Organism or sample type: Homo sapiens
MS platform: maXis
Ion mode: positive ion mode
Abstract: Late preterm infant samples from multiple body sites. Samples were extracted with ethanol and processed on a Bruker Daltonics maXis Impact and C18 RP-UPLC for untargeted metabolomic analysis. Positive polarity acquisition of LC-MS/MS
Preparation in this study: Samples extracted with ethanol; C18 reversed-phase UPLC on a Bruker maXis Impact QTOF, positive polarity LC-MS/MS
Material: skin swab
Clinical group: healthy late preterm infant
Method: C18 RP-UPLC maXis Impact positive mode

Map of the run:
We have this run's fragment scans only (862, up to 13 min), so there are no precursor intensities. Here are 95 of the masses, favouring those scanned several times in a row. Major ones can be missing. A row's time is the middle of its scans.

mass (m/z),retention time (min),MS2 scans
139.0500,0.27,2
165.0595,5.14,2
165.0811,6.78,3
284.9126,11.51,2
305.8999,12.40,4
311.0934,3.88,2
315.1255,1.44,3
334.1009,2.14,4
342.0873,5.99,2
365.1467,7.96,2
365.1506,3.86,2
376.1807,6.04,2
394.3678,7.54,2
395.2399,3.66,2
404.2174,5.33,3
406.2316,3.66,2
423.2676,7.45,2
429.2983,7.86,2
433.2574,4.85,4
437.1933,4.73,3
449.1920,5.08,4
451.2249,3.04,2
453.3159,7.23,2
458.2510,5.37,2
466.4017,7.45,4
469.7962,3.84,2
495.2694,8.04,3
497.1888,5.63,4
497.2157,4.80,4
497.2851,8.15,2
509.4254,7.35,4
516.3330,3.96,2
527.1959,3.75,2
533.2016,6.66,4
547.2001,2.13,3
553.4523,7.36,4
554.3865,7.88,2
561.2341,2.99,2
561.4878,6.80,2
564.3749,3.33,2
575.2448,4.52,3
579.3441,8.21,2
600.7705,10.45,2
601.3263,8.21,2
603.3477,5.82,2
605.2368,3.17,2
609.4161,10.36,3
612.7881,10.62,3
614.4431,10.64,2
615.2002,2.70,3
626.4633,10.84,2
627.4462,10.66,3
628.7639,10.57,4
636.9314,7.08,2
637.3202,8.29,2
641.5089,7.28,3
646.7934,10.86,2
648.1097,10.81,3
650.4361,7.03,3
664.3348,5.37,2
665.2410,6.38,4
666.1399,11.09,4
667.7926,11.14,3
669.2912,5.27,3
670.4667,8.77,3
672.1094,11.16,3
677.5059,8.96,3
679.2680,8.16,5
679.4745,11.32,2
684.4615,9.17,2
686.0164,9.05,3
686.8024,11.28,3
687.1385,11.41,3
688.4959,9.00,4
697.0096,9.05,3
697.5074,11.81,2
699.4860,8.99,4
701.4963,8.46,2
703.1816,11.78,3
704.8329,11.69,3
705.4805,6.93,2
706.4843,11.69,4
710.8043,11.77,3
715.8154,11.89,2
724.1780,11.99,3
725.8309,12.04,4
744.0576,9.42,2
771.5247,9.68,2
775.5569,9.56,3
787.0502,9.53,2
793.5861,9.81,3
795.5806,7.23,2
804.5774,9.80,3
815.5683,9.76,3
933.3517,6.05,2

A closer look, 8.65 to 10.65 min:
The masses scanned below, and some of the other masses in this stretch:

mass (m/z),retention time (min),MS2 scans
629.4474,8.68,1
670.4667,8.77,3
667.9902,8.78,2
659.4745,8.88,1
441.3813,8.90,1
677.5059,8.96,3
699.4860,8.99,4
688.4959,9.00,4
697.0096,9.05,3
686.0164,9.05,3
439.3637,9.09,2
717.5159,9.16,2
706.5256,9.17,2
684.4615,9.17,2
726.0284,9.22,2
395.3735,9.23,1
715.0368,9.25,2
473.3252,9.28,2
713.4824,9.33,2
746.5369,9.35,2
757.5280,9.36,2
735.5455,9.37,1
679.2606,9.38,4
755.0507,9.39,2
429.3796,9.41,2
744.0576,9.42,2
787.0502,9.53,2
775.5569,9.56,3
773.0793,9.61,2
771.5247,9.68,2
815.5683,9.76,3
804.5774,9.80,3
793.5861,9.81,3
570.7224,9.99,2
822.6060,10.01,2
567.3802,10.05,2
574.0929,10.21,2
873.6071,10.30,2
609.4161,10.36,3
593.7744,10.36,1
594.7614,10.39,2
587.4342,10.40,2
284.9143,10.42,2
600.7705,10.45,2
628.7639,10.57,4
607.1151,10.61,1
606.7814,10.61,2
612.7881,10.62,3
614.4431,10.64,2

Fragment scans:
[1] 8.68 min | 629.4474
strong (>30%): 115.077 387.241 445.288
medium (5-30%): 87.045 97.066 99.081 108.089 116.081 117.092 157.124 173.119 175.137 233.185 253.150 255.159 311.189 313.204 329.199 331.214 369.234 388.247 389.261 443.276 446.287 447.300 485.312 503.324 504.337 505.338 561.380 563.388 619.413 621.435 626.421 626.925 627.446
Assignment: Tentative composition C36H62NaO7+. A better scan would help confirm this. Estimated probability 0.62.
Peak assignments: 563.388 = C31H56NaO7+ loss of C5H6 | 443.276 = C25H40NaO5+ loss of C11H22O2 | 387.241 = C20H35O7+ | 331.214 = C17H31O6+ | 329.199 = C17H29O6+ | 313.204 = C17H29O5+ | 311.189 = C17H27O5+ | 173.119 = C9H17O3+ | 157.124 = C9H17O2+ | 117.092 = C6H13O2+ | 115.077 = C6H11O2+ | 99.081 = C6H11O+ | 97.066 = C6H9O+ | 87.045 = C4H7O2+

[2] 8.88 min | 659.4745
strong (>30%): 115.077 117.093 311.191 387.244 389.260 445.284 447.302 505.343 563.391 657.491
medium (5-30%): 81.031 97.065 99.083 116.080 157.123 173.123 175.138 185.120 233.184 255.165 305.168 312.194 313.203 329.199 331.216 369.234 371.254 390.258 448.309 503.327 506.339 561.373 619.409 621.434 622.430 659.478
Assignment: Tentative composition C34H68NaO10+. Another ion of the same compound would help confirm this.

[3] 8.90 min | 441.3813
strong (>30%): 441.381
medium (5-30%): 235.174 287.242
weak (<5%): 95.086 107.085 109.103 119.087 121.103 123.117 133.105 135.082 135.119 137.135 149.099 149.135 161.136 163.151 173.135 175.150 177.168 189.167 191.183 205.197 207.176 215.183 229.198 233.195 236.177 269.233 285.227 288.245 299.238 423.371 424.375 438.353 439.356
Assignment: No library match. Formula: undetermined. Precursor loses H2O to 423.371. Fragments with one fitting formula: 121.103 C9H13+, 109.103 C8H13+, 95.086 C7H11+.

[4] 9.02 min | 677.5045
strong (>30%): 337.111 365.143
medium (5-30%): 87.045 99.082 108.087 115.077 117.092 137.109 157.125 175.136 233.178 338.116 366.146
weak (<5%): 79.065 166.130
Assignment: Tentative composition C37H70N2NaO7+. A better scan would help confirm this.

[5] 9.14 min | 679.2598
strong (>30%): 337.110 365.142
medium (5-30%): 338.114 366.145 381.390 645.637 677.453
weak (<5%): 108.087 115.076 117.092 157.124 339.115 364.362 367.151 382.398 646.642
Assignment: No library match. Candidate ion formulas, none certain: C33H43O15+ 0.42.

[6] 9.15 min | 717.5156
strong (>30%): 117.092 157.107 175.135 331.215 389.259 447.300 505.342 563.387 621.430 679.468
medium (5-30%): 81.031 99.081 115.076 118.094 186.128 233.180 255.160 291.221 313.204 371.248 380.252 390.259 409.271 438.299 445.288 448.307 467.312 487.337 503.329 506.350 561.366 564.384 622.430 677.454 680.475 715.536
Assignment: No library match. Candidate ion formulas, none certain: C40H69N4O7+ 0.08.

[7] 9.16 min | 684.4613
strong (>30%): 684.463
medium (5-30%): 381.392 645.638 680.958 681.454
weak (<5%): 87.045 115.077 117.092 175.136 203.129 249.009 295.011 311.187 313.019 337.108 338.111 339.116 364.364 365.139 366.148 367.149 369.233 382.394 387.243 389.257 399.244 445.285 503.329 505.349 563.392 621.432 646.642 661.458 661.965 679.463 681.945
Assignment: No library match. Formula: undetermined. Fragments with one fitting formula: 115.077 C6H11O2+, 87.045 C4H7O2+.

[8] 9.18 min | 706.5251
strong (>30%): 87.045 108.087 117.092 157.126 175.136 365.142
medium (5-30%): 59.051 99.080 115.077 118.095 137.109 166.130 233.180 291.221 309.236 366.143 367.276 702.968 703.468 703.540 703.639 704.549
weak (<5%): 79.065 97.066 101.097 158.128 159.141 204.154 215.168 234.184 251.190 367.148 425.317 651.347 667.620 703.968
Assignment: Tentative composition C41H73NO6P+. Another ion of the same compound would help confirm this.

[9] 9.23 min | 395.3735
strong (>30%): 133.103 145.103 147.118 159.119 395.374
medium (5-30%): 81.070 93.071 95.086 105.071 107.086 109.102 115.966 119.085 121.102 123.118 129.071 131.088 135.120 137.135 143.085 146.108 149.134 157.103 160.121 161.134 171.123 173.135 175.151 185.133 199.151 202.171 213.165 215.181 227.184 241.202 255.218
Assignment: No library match. Formula: undetermined. Fragments with one fitting formula: 149.134 C11H17+, 123.118 C9H15+, 121.102 C9H13+, 109.102 C8H13+, 93.071 C7H9+.

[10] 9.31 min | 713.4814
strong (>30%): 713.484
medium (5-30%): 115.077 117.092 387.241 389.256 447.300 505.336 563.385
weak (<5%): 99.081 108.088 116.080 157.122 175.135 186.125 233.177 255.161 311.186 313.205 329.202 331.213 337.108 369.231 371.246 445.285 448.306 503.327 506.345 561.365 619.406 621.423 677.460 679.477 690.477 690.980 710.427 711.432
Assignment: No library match. Candidate ion formulas, none certain: C39H69O11+ 0.12. Precursor loses 2 H2O to 677.460.

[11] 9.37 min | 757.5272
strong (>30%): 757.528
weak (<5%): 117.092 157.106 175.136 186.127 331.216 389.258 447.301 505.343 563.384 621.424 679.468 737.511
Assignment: Tentative composition C42H75N2NaO6P+. Another ion of the same compound would help confirm this. Estimated probability 0.87.
Peak assignments: 757.528 = precursor | 117.092 = C6H13O2+

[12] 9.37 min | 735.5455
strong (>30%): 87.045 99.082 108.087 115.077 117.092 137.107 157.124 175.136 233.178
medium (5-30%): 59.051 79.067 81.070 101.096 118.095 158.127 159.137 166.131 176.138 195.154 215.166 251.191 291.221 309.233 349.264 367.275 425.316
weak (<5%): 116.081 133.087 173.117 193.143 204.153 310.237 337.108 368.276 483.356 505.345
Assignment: Tentative composition C42H76N2O6P+. A better scan would help confirm this. Estimated probability 0.81.
Peak assignments: 159.137 = C9H19O2+ | 157.124 = C9H17O2+ | 137.107 = C8H13N2+ | 117.092 = C6H13O2+ | 115.077 = C6H11O2+ | 101.096 = C6H13O+ | 99.082 = C6H11O+ | 87.045 = C4H7O2+ | 81.070 = C6H9+ | 59.051 = C3H7O+

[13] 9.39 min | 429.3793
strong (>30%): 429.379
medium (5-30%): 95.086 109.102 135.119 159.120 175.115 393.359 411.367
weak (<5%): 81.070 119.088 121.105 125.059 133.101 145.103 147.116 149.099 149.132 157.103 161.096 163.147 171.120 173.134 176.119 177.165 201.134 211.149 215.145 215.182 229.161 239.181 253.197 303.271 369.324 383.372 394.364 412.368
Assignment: Likely formula C29H48O2 ([M+H]+, ion C29H49O2+). Estimated probability 0.85. Likely class: Steroids and steroid derivatives.
Candidates for C29H48O2 [M+H]+, with the chance of each: CCC(CCC(C)C1CCC2C3C(=O)C=C4CC(O)CCC4(C)C3CCC12C)C(C)C, p=23% | 6alpha-hydroxystigmast-4-en-3-one, CCC(CCC(C)C1CCC2C3CC(O)C4=CC(=O)CCC4(C)C3CCC12C)C(C)C, p=10% | CCC(CCC(C)C1CCC2C3C(C=O)=C4CC(O)CCC4(C)C3CCC12C)C(C)C, p=5% | not listed, p=62%
Peak assignments: 411.367 = C29H47O+ loss of H2O | 383.372 = C28H47+ loss of CH2O2 | 303.271 = C21H35O+ loss of C8H14O | 229.161 = C16H21O+ | 215.182 = C16H23+ | 215.145 = C15H19O+ | 211.149 = C16H19+ | 177.165 = C13H21+ | 173.134 = C13H17+ | 163.147 = C12H19+ | 161.096 = C11H13O+ | 157.103 = C12H13+ | 149.132 = C11H17+ | 147.116 = C11H15+ | 145.103 = C11H13+ | 135.119 = C10H15+ | 133.101 = C10H13+ | 125.059 = C7H9O2+ | 109.102 = C8H13+ | 95.086 = C7H11+ | 81.070 = C6H9+

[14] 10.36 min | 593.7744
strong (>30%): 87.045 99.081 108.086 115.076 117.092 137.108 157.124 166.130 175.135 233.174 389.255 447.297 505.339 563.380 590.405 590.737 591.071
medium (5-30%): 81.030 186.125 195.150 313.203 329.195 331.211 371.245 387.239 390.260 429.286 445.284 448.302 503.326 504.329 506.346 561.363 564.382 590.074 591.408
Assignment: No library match. Formula: undetermined. Fragments with one fitting formula: 157.124 C9H17O2+, 137.108 C8H13N2+, 87.045 C4H7O2+.

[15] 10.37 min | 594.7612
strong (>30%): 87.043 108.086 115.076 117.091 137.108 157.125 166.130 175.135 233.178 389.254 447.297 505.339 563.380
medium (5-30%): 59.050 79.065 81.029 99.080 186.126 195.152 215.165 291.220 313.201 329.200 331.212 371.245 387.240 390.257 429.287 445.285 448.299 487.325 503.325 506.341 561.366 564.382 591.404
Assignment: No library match. Formula: undetermined. Fragments with one fitting formula: 87.043 C4H7O2+, 59.050 C3H7O+.

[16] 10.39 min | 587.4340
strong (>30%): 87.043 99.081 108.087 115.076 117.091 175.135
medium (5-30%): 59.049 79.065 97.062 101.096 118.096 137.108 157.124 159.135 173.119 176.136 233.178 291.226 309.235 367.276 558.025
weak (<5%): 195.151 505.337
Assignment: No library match. Formula: undetermined. Fragments with one fitting formula: 87.043 C4H7O2+, 59.049 C3H7O+.

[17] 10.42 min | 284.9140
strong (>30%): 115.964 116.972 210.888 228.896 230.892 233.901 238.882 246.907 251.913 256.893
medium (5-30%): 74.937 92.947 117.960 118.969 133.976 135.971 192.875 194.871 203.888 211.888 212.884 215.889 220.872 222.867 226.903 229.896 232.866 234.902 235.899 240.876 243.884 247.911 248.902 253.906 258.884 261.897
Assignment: Likely inorganic or metal-containing ion. Estimated probability 0.80.

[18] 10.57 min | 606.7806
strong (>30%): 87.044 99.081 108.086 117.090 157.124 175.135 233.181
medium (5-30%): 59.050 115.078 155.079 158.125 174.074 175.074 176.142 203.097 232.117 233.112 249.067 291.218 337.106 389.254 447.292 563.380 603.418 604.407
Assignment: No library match. Formula: undetermined. Fragments with one fitting formula: 157.124 C9H17O2+, 87.044 C4H7O2+, 59.050 C3H7O+.

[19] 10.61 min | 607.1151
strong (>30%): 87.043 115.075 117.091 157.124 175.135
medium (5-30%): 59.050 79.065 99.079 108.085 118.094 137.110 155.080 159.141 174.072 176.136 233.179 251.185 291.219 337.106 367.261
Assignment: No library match. Formula: undetermined. Fragments with one fitting formula: 87.043 C4H7O2+, 59.050 C3H7O+.

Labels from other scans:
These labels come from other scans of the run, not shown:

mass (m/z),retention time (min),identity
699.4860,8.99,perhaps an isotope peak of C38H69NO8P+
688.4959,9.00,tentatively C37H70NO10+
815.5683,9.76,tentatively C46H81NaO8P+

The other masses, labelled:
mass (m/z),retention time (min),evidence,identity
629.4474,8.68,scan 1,tentatively C36H62NaO7+
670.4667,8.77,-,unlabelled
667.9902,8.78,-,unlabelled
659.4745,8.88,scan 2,tentatively C34H68NaO10+
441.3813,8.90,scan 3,unlabelled
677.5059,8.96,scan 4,tentatively C37H70N2NaO7+
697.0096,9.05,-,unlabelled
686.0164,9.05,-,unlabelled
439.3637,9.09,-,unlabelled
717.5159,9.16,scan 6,unlabelled
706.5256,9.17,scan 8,tentatively C41H73NO6P+
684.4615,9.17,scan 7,unlabelled
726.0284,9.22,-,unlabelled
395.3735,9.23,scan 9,unlabelled
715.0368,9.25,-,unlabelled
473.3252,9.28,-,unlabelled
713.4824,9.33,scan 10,unlabelled
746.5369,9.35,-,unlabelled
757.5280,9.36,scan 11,tentatively C42H75N2NaO6P+
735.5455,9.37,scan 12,tentatively C42H76N2O6P+
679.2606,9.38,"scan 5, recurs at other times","unlabelled (perhaps background, or a peak's tail)"
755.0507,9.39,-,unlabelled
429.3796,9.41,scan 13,probably C29H48O2 [M+H]+
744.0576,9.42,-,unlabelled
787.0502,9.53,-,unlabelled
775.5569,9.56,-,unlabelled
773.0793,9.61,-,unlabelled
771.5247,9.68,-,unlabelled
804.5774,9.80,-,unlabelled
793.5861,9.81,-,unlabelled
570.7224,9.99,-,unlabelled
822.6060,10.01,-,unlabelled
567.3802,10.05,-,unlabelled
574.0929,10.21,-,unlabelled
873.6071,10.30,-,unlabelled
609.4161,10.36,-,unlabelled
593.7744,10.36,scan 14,unlabelled
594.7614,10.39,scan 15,unlabelled
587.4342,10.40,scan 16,unlabelled
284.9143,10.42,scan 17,probably an inorganic or metal-containing ion
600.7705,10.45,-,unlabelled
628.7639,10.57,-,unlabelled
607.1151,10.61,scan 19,unlabelled
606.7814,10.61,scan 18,unlabelled
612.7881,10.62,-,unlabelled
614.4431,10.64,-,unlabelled